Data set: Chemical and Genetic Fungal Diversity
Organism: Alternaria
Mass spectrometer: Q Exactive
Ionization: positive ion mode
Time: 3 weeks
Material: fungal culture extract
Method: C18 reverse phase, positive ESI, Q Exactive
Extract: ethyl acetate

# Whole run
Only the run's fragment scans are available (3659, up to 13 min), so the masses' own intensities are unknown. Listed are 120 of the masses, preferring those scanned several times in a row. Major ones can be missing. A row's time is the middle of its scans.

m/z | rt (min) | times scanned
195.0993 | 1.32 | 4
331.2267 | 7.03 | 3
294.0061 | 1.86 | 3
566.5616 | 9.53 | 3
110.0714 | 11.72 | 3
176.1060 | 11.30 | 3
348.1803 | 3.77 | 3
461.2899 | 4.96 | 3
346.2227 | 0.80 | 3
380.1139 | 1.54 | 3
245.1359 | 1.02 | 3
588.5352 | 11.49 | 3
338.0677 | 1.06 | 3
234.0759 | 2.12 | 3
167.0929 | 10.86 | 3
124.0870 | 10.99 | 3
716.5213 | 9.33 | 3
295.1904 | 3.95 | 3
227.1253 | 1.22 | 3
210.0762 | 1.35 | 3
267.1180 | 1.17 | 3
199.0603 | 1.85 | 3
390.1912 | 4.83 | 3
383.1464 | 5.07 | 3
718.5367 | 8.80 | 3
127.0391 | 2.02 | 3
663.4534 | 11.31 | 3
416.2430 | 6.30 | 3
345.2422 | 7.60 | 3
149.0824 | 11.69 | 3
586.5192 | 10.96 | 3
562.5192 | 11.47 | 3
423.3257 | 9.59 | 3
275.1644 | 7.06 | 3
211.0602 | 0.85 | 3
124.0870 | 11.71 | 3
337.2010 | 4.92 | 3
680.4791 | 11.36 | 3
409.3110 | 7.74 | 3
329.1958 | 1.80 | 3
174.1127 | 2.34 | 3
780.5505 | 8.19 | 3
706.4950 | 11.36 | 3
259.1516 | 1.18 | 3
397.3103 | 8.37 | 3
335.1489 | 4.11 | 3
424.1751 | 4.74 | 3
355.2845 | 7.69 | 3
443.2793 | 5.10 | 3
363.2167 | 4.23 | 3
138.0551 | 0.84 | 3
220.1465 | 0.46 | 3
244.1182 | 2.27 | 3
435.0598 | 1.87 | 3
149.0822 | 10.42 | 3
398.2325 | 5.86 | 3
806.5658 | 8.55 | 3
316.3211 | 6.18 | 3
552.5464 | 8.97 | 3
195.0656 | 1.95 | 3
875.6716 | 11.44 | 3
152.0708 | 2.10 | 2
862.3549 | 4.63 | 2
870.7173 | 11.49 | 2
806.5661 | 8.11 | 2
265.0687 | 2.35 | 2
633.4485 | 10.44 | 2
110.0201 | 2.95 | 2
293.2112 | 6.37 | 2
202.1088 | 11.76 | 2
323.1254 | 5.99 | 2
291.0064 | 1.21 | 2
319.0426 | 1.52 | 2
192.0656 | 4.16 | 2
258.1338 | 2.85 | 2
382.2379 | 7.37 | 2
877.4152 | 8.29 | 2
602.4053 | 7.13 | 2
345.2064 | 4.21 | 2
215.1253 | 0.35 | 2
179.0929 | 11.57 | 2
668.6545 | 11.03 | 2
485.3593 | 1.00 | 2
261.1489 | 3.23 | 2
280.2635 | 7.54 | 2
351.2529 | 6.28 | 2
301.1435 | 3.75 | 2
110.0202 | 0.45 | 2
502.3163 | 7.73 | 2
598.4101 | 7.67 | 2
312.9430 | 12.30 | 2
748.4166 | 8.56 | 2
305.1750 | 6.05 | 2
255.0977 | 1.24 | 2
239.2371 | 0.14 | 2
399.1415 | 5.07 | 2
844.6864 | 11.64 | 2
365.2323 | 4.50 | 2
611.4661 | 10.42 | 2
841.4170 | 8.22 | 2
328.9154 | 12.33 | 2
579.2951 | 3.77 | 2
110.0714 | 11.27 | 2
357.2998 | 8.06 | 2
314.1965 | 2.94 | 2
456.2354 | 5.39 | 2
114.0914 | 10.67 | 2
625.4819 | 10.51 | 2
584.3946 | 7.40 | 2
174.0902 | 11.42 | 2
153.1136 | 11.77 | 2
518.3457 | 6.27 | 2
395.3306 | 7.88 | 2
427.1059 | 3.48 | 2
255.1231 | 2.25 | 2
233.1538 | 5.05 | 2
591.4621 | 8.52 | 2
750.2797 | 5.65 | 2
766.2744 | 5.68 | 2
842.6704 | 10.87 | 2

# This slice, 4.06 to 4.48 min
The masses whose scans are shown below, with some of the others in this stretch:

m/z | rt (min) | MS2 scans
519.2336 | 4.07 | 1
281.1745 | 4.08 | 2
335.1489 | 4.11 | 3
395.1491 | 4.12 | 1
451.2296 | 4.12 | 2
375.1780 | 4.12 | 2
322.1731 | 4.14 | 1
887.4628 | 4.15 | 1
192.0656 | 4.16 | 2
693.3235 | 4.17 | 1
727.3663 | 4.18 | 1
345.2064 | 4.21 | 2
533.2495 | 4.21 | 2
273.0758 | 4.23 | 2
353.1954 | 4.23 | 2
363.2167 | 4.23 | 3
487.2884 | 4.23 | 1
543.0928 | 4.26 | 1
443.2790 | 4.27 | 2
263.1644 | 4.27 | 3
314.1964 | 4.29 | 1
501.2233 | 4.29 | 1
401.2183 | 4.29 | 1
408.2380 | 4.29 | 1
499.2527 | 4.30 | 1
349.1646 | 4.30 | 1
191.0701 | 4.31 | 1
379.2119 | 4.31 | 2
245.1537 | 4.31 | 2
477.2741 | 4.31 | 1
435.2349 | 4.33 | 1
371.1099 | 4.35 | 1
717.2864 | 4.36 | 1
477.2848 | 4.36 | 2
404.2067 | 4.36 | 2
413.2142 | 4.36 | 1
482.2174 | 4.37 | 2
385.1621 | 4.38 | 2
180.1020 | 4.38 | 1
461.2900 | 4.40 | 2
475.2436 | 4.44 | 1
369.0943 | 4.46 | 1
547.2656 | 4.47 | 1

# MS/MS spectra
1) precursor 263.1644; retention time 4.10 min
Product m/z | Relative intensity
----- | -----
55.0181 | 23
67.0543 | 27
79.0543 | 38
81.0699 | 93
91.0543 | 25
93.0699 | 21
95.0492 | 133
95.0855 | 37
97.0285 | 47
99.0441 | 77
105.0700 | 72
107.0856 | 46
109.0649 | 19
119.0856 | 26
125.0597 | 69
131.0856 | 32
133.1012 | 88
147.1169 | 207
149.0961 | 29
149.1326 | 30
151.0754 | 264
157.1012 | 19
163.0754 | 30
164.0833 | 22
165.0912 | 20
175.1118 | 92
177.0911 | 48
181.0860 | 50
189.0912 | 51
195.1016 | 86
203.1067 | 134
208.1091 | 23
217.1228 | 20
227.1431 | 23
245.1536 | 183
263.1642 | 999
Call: Composition C16H23O3+; not identified further. Confidence 0.99.
Assigned peaks:
- 263.1642 C16H23O3+ (precursor)
- 245.1536 C16H21O2+ (H2O lost)
- 227.1431 C16H19O+ (2 H2O lost)
- 217.1228 C14H17O2+ (C2H6O lost)
- 203.1067 C13H15O2+ (C3H8O lost)
- 195.1016 C11H15O3+ (C5H8 lost)
- 189.0912 C12H13O2+ (C4H10O lost)
- 181.0860 C10H13O3+ (C6H10 lost)
- 177.0911 C11H13O2+ (C5H10O lost)
- 175.1118 C12H15O+ (C4H8O2 lost)
- 165.0912 C10H13O2+ (C6H10O lost)
- 163.0754 C10H11O2+
- 157.1012 C12H13+
- 151.0754 C9H11O2+
- 149.1326 C11H17+
- 149.0961 C10H13O+
- 147.1169 C11H15+
- 133.1012 C10H13+
- 131.0856 C10H11+
- 125.0597 C7H9O2+
- 119.0856 C9H11+
- 109.0649 C7H9O+
- 107.0856 C8H11+
- 105.0700 C8H9+
- 99.0441 C5H7O2+
- 97.0285 C5H5O2+
- 95.0855 C7H11+
- 95.0492 C6H7O+
- 93.0699 C7H9+
- 91.0543 C7H7+
- 81.0699 C6H9+
- 79.0543 C6H7+
- 67.0543 C5H7+
- 55.0181 C3H3O+

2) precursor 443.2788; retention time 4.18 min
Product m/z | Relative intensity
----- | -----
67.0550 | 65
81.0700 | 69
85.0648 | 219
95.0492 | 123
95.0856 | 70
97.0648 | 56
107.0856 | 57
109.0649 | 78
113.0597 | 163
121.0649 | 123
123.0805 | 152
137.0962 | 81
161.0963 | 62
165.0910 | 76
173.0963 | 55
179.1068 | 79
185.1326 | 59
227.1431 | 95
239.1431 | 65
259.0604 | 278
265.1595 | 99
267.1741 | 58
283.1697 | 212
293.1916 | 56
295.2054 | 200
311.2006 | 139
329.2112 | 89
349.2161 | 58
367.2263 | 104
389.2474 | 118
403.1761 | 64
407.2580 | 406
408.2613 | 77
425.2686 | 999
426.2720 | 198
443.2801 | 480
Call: Composition C27H39O5+; not identified further. Confidence 1.00.
Assigned peaks:
- 443.2801 C27H39O5+ (precursor)
- 425.2686 C27H37O4+ (H2O lost)
- 407.2580 C27H35O3+ (2 H2O lost)
- 389.2474 C27H33O2+ (3 H2O lost)
- 367.2263 C24H31O3+ (C3H8O2 lost)
- 349.2161 C24H29O2+
- 329.2112 C21H29O3+
- 311.2006 C21H27O2+
- 295.2054 C21H27O+
- 283.1697 C19H23O2+
- 267.1741 C19H23O+
- 265.1595 C19H21O+
- 259.0604 C14H11O5+
- 239.1431 C17H19O+
- 227.1431 C16H19O+
- 185.1326 C14H17+
- 179.1068 C11H15O2+
- 173.0963 C12H13O+
- 165.0910 C10H13O2+
- 161.0963 C11H13O+
- 137.0962 C9H13O+
- 123.0805 C8H11O+
- 121.0649 C8H9O+
- 113.0597 C6H9O2+
- 109.0649 C7H9O+
- 107.0856 C8H11+
- 97.0648 C6H9O+
- 95.0856 C7H11+
- 95.0492 C6H7O+
- 85.0648 C5H9O+
- 81.0700 C6H9+
- 67.0550 C5H7+

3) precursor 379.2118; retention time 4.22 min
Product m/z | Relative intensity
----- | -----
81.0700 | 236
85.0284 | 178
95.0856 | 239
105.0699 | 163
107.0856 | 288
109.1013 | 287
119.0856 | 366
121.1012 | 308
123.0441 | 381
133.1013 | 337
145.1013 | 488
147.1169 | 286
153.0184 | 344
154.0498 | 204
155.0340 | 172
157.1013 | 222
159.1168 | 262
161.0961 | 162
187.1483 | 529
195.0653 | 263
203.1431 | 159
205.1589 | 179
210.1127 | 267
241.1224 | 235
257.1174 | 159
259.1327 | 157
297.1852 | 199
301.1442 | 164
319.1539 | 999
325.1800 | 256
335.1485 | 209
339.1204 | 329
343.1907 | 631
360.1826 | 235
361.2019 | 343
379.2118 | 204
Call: C21H31O6+; most likely C21H30O6 as [M+H]+. No structure assigned. Confidence 0.83.
Assigned peaks:
- 379.2118 C21H31O6+ (precursor)
- 361.2019 C21H29O5+ (H2O lost)
- 343.1907 C21H27O4+ (2 H2O lost)
- 335.1485 C18H23O6+ (C3H8 lost)
- 325.1800 C21H25O3+ (3 H2O lost)
- 319.1539 C18H23O5+ (C3H8O lost)
- 301.1442 C18H21O4+
- 297.1852 C20H25O2+
- 259.1327 C16H19O3+
- 205.1589 C14H21O+
- 203.1431 C14H19O+
- 195.0653 C10H11O4+
- 187.1483 C14H19+
- 161.0961 C11H13O+
- 159.1168 C12H15+
- 157.1013 C12H13+
- 155.0340 C7H7O4+
- 153.0184 C7H5O4+
- 147.1169 C11H15+
- 145.1013 C11H13+
- 133.1013 C10H13+
- 123.0441 C7H7O2+
- 121.1012 C9H13+
- 119.0856 C9H11+
- 109.1013 C8H13+
- 107.0856 C8H11+
- 105.0699 C8H9+
- 95.0856 C7H11+
- 85.0284 C4H5O2+
- 81.0700 C6H9+

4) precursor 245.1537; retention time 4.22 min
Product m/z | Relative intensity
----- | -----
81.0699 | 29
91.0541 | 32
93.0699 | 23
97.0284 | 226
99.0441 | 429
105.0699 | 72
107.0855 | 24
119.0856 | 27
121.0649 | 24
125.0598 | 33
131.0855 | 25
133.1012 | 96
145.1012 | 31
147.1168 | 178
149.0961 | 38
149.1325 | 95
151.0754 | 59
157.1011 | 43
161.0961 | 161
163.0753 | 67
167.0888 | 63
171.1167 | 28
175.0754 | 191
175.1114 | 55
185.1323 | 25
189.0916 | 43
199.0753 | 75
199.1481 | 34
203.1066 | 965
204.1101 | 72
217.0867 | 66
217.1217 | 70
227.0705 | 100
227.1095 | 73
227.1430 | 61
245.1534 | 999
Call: Composition C16H21O2+; not identified further. Confidence 0.98.
Assigned peaks:
- 245.1534 C16H21O2+ (precursor)
- 227.1430 C16H19O+ (H2O lost)
- 217.1217 C14H17O2+ (C2H4 lost)
- 203.1066 C13H15O2+ (C3H6 lost)
- 189.0916 C12H13O2+ (C4H8 lost)
- 175.1114 C12H15O+ (C4H6O lost)
- 175.0754 C11H11O2+ (C5H10 lost)
- 163.0753 C10H11O2+ (C6H10 lost)
- 161.0961 C11H13O+ (C5H8O lost)
- 157.1011 C12H13+ (C4H8O2 lost)
- 151.0754 C9H11O2+ (C7H10 lost)
- 149.1325 C11H17+ (C5H4O2 lost)
- 147.1168 C11H15+ (C5H6O2 lost)
- 133.1012 C10H13+
- 105.0699 C8H9+
- 99.0441 C5H7O2+
- 97.0284 C5H5O2+

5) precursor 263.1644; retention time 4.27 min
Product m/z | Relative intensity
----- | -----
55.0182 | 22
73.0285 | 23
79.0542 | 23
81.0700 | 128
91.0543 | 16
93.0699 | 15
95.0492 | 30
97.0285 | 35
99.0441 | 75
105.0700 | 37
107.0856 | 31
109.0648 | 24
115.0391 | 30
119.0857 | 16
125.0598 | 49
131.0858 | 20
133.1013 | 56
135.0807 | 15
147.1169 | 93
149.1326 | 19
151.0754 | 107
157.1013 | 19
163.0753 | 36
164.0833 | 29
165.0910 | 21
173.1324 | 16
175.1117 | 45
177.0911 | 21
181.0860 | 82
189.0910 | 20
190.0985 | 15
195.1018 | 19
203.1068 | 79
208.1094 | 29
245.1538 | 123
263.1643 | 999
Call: Composition C16H23O3+; not identified further. Confidence 1.00.
Assigned peaks:
- 263.1643 C16H23O3+ (precursor)
- 245.1538 C16H21O2+ (H2O lost)
- 208.1094 C12H16O3+•
- 203.1068 C13H15O2+ (C3H8O lost)
- 195.1018 C11H15O3+ (C5H8 lost)
- 190.0985 C12H14O2+•
- 189.0910 C12H13O2+ (C4H10O lost)
- 181.0860 C10H13O3+ (C6H10 lost)
- 177.0911 C11H13O2+ (C5H10O lost)
- 175.1117 C12H15O+ (C4H8O2 lost)
- 173.1324 C13H17+ (C3H6O3 lost)
- 165.0910 C10H13O2+ (C6H10O lost)
- 164.0833 C10H12O2+•
- 163.0753 C10H11O2+
- 157.1013 C12H13+
- 151.0754 C9H11O2+
- 149.1326 C11H17+
- 147.1169 C11H15+
- 135.0807 C9H11O+
- 133.1013 C10H13+
- 131.0858 C10H11+
- 125.0598 C7H9O2+
- 119.0857 C9H11+
- 115.0391 C5H7O3+
- 109.0648 C7H9O+
- 107.0856 C8H11+
- 105.0700 C8H9+
- 99.0441 C5H7O2+
- 97.0285 C5H5O2+
- 95.0492 C6H7O+
- 93.0699 C7H9+
- 91.0543 C7H7+
- 81.0700 C6H9+
- 79.0542 C6H7+
- 73.0285 C3H5O2+
- 55.0182 C3H3O+

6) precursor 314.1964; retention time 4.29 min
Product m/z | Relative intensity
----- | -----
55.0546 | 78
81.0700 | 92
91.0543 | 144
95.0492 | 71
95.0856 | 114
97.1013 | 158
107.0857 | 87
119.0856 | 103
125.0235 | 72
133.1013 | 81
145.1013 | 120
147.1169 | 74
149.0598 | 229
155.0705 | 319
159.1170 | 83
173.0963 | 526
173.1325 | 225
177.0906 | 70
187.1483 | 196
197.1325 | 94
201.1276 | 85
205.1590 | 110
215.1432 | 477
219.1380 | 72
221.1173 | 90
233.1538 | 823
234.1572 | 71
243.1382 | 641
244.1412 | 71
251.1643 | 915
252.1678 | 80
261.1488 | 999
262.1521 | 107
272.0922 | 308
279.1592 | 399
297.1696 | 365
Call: C16H28NO5+; most likely C16H24O5 as [M+NH4]+. No structure assigned. Confidence 0.99.
Assigned peaks:
- 297.1696 C16H25O5+ (NH3 lost)
- 279.1592 C16H23O4+ (H2O + NH3 lost)
- 261.1488 C16H21O3+ (2 H2O + NH3 lost)
- 251.1643 C15H23O3+ (CH5NO2 lost)
- 243.1382 C16H19O2+
- 233.1538 C15H21O2+
- 221.1173 C13H17O3+
- 219.1380 C14H19O2+
- 215.1432 C15H19O+
- 205.1590 C14H21O+
- 201.1276 C14H17O+
- 197.1325 C15H17+
- 187.1483 C14H19+
- 173.1325 C13H17+
- 159.1170 C12H15+
- 155.0705 C8H11O3+
- 149.0598 C9H9O2+
- 147.1169 C11H15+
- 145.1013 C11H13+
- 133.1013 C10H13+
- 125.0235 C6H5O3+
- 119.0856 C9H11+
- 107.0857 C8H11+
- 97.1013 C7H13+
- 95.0856 C7H11+
- 95.0492 C6H7O+
- 91.0543 C7H7+
- 81.0700 C6H9+
- 55.0546 C4H7+

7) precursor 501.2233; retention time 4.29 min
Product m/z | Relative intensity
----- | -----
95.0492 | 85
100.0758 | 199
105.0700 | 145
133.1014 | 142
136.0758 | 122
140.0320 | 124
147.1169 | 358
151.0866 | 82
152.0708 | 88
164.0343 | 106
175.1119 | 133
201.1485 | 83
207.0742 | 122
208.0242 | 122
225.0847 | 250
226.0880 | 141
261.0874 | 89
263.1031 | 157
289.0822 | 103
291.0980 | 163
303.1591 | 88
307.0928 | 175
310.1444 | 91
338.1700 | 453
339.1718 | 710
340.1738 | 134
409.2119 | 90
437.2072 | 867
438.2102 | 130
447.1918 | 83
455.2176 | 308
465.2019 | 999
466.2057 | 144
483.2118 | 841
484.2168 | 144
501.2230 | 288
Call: C26H33N2O8+; most likely C26H32N2O8 as [M+H]+. No structure assigned. Confidence 0.84.
Assigned peaks:
- 501.2230 C26H33N2O8+ (precursor)
- 483.2118 C26H31N2O7+ (H2O lost)
- 465.2019 C26H29N2O6+ (2 H2O lost)
- 455.2176 C25H31N2O6+ (CH2O2 lost)
- 447.1918 C26H27N2O5+ (3 H2O lost)
- 437.2072 C25H29N2O5+ (CH2O2 + H2O lost)
- 409.2119 C24H29N2O4+ (C2H4O4 lost)
- 310.1444 C19H20NO3+
- 307.0928 C14H15N2O6+
- 303.1591 C18H23O4+
- 291.0980 C14H15N2O5+
- 289.0822 C14H13N2O5+
- 263.1031 C13H15N2O4+
- 261.0874 C13H13N2O4+
- 208.0242 C9H6NO5+
- 201.1485 C11H21O3+
- 175.1119 C12H15O+
- 164.0343 C8H6NO3+
- 152.0708 C8H10NO2+
- 151.0866 C8H11N2O+
- 147.1169 C11H15+
- 136.0758 C8H10NO+
- 133.1014 C10H13+
- 105.0700 C8H9+
- 100.0758 C5H10NO+
- 95.0492 C6H7O+

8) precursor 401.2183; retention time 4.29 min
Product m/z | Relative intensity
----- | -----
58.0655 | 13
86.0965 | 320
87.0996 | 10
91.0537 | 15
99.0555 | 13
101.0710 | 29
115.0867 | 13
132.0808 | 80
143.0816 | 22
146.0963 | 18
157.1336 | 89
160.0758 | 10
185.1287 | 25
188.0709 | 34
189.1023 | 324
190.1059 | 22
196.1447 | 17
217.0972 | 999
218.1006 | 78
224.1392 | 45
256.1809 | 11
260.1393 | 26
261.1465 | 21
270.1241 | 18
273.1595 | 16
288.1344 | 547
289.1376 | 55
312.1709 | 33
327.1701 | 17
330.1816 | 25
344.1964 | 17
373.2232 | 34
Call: Tentatively CC(C)CC1NC(=O)C(C)NC(=O)CNC(=O)C(=Cc2ccccc2)N(C)C1=O or a related isomer (C21H28N4O4, [M+H]+). Confidence 0.51. Class: Carboxylic acids and derivatives.
Assigned peaks:
- 288.1344 C15H18N3O3+
- 224.1392 C11H18N3O2+
- 217.0972 C12H13N2O2+
- 189.1023 C11H13N2O+
- 157.1336 C8H17N2O+
- 132.0808 C9H10N+
- 86.0965 C5H12N+
Ranked candidates for C21H28N4O4 [M+H]+:
- CC(C)CC1NC(=O)C(C)NC(=O)CNC(=O)C(=Cc2ccccc2)N(C)C1=O: 0.22
- CCC(C)C1NC(=O)C(C)NC(=O)CNC(=O)C(=Cc2ccccc2)N(C)C1=O (in silico): 0.03
- none of these: 0.75

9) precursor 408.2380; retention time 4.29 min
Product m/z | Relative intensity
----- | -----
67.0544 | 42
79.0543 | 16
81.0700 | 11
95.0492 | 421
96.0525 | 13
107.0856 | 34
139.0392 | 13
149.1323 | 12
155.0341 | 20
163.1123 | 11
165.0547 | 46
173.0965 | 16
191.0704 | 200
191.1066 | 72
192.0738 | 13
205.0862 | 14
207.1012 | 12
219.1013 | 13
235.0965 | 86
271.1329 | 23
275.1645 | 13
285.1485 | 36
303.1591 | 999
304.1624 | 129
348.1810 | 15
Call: Ion formula probably C22H34NO6+. Confidence 0.78.
Assigned peaks:
- 303.1591 C18H23O4+
- 235.0965 C13H15O4+
- 191.1066 C12H15O2+
- 191.0704 C11H11O3+
- 165.0547 C9H9O3+
- 95.0492 C6H7O+
- 67.0544 C5H7+

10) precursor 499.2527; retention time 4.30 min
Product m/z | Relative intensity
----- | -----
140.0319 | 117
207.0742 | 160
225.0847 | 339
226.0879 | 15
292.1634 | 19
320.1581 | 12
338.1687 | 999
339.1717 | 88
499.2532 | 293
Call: Ion formula probably C24H36N4NaO6+. Confidence 0.54.
Assigned peaks:
- 499.2532 C24H36N4NaO6+ (precursor)
- 338.1687 C14H25N3NaO5+
- 225.0847 C8H14N2NaO4+
- 207.0742 C8H12N2NaO3+
- 140.0319 C4H7NNaO3+

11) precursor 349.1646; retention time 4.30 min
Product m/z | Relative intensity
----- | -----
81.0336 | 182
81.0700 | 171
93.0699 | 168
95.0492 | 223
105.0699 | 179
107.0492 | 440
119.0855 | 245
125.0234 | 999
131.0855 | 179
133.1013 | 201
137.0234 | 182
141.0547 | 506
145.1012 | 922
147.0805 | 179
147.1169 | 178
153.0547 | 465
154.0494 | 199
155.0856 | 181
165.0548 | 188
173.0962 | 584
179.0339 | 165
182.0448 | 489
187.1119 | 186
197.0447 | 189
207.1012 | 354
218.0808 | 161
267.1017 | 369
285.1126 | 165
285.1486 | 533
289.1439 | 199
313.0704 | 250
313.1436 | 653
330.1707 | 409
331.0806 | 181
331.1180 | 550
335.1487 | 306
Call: C19H25O6+; most likely C19H24O6 as [M+H]+. No structure assigned. Confidence 0.82.
Assigned peaks:
- 335.1487 C18H23O6+ (CH2 lost)
- 313.1436 C19H21O4+ (2 H2O lost)
- 289.1439 C17H21O4+ (C2H4O2 lost)
- 285.1486 C18H21O3+ (CH2O2 + H2O lost)
- 285.1126 C17H17O4+
- 267.1017 C17H15O3+
- 207.1012 C12H15O3+
- 197.0447 C9H9O5+
- 187.1119 C13H15O+
- 179.0339 C9H7O4+
- 173.0962 C12H13O+
- 165.0548 C9H9O3+
- 155.0856 C12H11+
- 153.0547 C8H9O3+
- 147.1169 C11H15+
- 147.0805 C10H11O+
- 145.1012 C11H13+
- 141.0547 C7H9O3+
- 137.0234 C7H5O3+
- 133.1013 C10H13+
- 131.0855 C10H11+
- 125.0234 C6H5O3+
- 119.0855 C9H11+
- 107.0492 C7H7O+
- 105.0699 C8H9+
- 95.0492 C6H7O+
- 93.0699 C7H9+
- 81.0700 C6H9+
- 81.0336 C5H5O+

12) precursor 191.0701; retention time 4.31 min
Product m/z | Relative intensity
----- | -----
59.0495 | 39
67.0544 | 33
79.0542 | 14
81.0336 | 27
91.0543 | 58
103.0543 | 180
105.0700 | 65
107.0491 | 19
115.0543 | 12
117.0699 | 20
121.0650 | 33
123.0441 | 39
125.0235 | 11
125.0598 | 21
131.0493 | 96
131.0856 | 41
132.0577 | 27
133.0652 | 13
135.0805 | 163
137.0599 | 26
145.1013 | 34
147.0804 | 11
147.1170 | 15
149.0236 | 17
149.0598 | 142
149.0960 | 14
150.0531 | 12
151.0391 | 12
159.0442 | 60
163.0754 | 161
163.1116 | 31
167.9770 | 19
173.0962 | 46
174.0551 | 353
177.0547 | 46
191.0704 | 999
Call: Composition C11H11O3+; not identified further. Confidence 0.99.
Assigned peaks:
- 191.0704 C11H11O3+ (precursor)
- 177.0547 C10H9O3+ (CH2 lost)
- 163.0754 C10H11O2+ (CO lost)
- 159.0442 C10H7O2+ (CH4O lost)
- 149.0598 C9H9O2+ (C2H2O lost)
- 149.0236 C8H5O3+ (C3H6 lost)
- 137.0599 C8H9O2+ (C3H2O lost)
- 135.0805 C9H11O+ (C2O2 lost)
- 131.0493 C9H7O+ (C2H4O2 lost)
- 125.0598 C7H9O2+ (C4H2O lost)
- 123.0441 C7H7O2+ (C4H4O lost)
- 121.0650 C8H9O+ (C3H2O2 lost)
- 117.0699 C9H9+ (C2H2O3 lost)
- 107.0491 C7H7O+ (C4H4O2 lost)
- 105.0700 C8H9+ (C3H2O3 lost)
- 103.0543 C8H7+ (C3H4O3 lost)
- 91.0543 C7H7+
- 81.0336 C5H5O+
- 67.0544 C5H7+
- 59.0495 C3H7O+

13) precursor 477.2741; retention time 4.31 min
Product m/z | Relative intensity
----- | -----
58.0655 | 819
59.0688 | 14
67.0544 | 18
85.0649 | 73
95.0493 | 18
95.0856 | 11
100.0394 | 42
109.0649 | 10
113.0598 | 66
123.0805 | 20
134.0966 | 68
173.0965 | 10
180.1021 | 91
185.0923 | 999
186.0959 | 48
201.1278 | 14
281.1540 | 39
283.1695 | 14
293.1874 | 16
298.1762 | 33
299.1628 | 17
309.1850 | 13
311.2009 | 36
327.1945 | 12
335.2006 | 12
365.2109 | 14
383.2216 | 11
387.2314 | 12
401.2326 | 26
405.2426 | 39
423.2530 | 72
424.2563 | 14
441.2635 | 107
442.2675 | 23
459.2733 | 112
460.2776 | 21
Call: Small ions: 134.0966 C9H12N+, 113.0598 C6H9O2+, 85.0649 C5H9O+, 58.0655 C3H8N+. Formula candidates: C29H37N2O4+ 0.09. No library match.

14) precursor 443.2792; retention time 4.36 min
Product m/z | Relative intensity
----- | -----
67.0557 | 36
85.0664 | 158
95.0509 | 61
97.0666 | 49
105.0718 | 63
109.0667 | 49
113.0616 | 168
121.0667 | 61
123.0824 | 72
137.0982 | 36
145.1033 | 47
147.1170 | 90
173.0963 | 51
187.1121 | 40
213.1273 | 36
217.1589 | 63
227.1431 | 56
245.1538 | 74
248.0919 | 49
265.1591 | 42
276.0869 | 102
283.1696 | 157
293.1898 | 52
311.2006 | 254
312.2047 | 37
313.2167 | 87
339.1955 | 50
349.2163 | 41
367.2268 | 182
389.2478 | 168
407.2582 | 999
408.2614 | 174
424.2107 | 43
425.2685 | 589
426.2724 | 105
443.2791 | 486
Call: Composition C27H39O5+; not identified further. Confidence 1.00.
Assigned peaks:
- 443.2791 C27H39O5+ (precursor)
- 425.2685 C27H37O4+ (H2O lost)
- 407.2582 C27H35O3+ (2 H2O lost)
- 389.2478 C27H33O2+ (3 H2O lost)
- 367.2268 C24H31O3+ (C3H8O2 lost)
- 349.2163 C24H29O2+
- 339.1955 C22H27O3+
- 313.2167 C21H29O2+
- 311.2006 C21H27O2+
- 293.1898 C21H25O+
- 283.1696 C19H23O2+
- 265.1591 C19H21O+
- 245.1538 C16H21O2+
- 227.1431 C16H19O+
- 217.1589 C15H21O+
- 187.1121 C13H15O+
- 173.0963 C12H13O+
- 147.1170 C11H15+

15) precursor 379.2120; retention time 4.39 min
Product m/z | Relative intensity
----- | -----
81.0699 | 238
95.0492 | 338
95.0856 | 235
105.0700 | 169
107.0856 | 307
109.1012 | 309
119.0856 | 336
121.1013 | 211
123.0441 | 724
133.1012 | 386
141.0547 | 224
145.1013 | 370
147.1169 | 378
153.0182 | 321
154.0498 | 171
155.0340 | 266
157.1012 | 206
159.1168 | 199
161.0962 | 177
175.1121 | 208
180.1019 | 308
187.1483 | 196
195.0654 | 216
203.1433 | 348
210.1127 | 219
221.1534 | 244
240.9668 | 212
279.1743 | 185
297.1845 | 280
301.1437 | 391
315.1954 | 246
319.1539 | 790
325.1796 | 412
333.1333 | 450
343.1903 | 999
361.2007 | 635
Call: Composition C21H31O6+; not identified further. Confidence 1.00.
Assigned peaks:
- 361.2007 C21H29O5+ (H2O lost)
- 343.1903 C21H27O4+ (2 H2O lost)
- 325.1796 C21H25O3+ (3 H2O lost)
- 319.1539 C18H23O5+ (C3H8O lost)
- 315.1954 C20H27O3+ (CH2O2 + H2O lost)
- 301.1437 C18H21O4+
- 297.1845 C20H25O2+
- 279.1743 C20H23O+
- 221.1534 C14H21O2+
- 203.1433 C14H19O+
- 195.0654 C10H11O4+
- 187.1483 C14H19+
- 175.1121 C12H15O+
- 161.0962 C11H13O+
- 159.1168 C12H15+
- 157.1012 C12H13+
- 155.0340 C7H7O4+
- 153.0182 C7H5O4+
- 147.1169 C11H15+
- 145.1013 C11H13+
- 141.0547 C7H9O3+
- 133.1012 C10H13+
- 123.0441 C7H7O2+
- 121.1013 C9H13+
- 119.0856 C9H11+
- 109.1012 C8H13+
- 107.0856 C8H11+
- 105.0700 C8H9+
- 95.0856 C7H11+
- 95.0492 C6H7O+
- 81.0699 C6H9+

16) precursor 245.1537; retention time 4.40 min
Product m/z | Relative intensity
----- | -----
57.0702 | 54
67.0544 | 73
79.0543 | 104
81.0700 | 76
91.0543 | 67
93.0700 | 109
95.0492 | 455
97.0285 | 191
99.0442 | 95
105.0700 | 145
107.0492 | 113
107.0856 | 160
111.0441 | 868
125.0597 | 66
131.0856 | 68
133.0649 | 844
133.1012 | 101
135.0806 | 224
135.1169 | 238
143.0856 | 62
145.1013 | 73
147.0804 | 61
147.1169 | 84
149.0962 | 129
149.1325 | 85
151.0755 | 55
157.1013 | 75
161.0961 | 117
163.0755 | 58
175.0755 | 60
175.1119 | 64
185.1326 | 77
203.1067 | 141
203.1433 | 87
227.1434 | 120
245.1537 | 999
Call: Composition C16H21O2+; not identified further. Confidence 0.99.
Assigned peaks:
- 245.1537 C16H21O2+ (precursor)
- 227.1434 C16H19O+ (H2O lost)
- 203.1433 C14H19O+ (C2H2O lost)
- 203.1067 C13H15O2+ (C3H6 lost)
- 185.1326 C14H17+ (C2H4O2 lost)
- 175.1119 C12H15O+ (C4H6O lost)
- 175.0755 C11H11O2+ (C5H10 lost)
- 163.0755 C10H11O2+ (C6H10 lost)
- 161.0961 C11H13O+ (C5H8O lost)
- 157.1013 C12H13+ (C4H8O2 lost)
- 151.0755 C9H11O2+ (C7H10 lost)
- 149.1325 C11H17+ (C5H4O2 lost)
- 149.0962 C10H13O+ (C6H8O lost)
- 147.1169 C11H15+ (C5H6O2 lost)
- 147.0804 C10H11O+ (C6H10O lost)
- 145.1013 C11H13+
- 143.0856 C11H11+
- 135.1169 C10H15+
- 135.0806 C9H11O+
- 133.1012 C10H13+
- 133.0649 C9H9O+
- 131.0856 C10H11+
- 125.0597 C7H9O2+
- 111.0441 C6H7O2+
- 107.0856 C8H11+
- 107.0492 C7H7O+
- 105.0700 C8H9+
- 99.0442 C5H7O2+
- 97.0285 C5H5O2+
- 95.0492 C6H7O+
- 93.0700 C7H9+
- 91.0543 C7H7+
- 81.0700 C6H9+
- 79.0543 C6H7+
- 67.0544 C5H7+
- 57.0702 C4H9+

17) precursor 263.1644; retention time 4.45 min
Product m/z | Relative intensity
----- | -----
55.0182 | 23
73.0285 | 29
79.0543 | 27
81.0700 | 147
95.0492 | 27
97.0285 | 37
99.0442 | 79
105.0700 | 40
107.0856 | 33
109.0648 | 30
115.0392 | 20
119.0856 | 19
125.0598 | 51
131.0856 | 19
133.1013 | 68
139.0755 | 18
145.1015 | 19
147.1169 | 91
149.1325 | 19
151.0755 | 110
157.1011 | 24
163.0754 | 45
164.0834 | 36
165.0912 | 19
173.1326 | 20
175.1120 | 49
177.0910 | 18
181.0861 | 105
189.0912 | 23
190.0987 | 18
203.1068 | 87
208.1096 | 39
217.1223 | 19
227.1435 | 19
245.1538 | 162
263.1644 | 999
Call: Composition C16H23O3+; not identified further. Confidence 1.00.
Assigned peaks:
- 263.1644 C16H23O3+ (precursor)
- 245.1538 C16H21O2+ (H2O lost)
- 227.1435 C16H19O+ (2 H2O lost)
- 217.1223 C14H17O2+ (C2H6O lost)
- 208.1096 C12H16O3+•
- 203.1068 C13H15O2+ (C3H8O lost)
- 190.0987 C12H14O2+•
- 189.0912 C12H13O2+ (C4H10O lost)
- 181.0861 C10H13O3+ (C6H10 lost)
- 177.0910 C11H13O2+ (C5H10O lost)
- 175.1120 C12H15O+ (C4H8O2 lost)
- 173.1326 C13H17+ (C3H6O3 lost)
- 165.0912 C10H13O2+ (C6H10O lost)
- 164.0834 C10H12O2+•
- 163.0754 C10H11O2+
- 157.1011 C12H13+
- 151.0755 C9H11O2+
- 149.1325 C11H17+
- 147.1169 C11H15+
- 145.1015 C11H13+
- 139.0755 C8H11O2+
- 133.1013 C10H13+
- 131.0856 C10H11+
- 125.0598 C7H9O2+
- 119.0856 C9H11+
- 115.0392 C5H7O3+
- 109.0648 C7H9O+
- 107.0856 C8H11+
- 105.0700 C8H9+
- 99.0442 C5H7O2+
- 97.0285 C5H5O2+
- 95.0492 C6H7O+
- 81.0700 C6H9+
- 79.0543 C6H7+
- 73.0285 C3H5O2+
- 55.0182 C3H3O+

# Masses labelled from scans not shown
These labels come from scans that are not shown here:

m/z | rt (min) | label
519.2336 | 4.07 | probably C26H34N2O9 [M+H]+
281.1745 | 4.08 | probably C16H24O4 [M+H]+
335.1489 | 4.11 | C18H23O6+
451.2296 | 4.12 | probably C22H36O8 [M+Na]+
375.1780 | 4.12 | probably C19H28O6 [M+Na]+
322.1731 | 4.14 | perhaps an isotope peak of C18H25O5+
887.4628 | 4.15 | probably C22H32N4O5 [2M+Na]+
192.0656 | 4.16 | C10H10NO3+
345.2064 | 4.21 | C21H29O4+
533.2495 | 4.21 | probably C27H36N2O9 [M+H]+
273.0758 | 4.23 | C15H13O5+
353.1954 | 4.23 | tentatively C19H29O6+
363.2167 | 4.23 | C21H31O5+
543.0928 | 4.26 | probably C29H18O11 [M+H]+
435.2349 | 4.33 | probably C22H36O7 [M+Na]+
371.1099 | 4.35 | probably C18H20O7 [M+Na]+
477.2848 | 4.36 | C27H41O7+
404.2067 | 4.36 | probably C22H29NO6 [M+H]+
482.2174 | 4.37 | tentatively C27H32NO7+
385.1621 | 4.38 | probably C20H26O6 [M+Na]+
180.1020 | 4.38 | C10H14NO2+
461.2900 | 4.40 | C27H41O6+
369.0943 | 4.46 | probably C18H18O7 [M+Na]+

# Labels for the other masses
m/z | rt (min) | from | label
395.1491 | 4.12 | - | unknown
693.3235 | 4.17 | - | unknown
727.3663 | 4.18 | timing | probably [2M+Na]+ of the molecule that gives 375.1780 (C19H28O6)
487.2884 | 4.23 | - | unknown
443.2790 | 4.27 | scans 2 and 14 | C27H39O5+
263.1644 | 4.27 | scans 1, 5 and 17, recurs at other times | C16H23O3+ (perhaps background, or a peak's tail)
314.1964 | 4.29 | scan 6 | probably C16H24O5 [M+NH4]+
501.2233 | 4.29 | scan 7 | probably C26H32N2O8 [M+H]+
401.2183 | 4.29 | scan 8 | tentatively CC(C)CC1NC(=O)C(C)NC(=O)CNC(=O)C(=Cc2ccccc2)N(C)C1=O or an isomer, C21H28N4O4 [M+H]+
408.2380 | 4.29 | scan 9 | tentatively C22H34NO6+
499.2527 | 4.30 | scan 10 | tentatively C24H36N4NaO6+
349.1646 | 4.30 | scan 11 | probably C19H24O6 [M+H]+
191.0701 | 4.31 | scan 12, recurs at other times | C11H11O3+ (perhaps background, or a peak's tail)
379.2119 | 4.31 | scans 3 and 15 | probably C21H30O6 [M+H]+
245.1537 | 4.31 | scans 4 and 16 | C16H21O2+
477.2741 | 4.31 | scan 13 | unknown
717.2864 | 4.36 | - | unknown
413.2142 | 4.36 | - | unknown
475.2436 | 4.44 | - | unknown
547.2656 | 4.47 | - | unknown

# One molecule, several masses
- At 4.12 min, 2 masses probably come from one molecule, C19H28O6: 375.1780 [M+Na]+ and 727.3663 [2M+Na]+.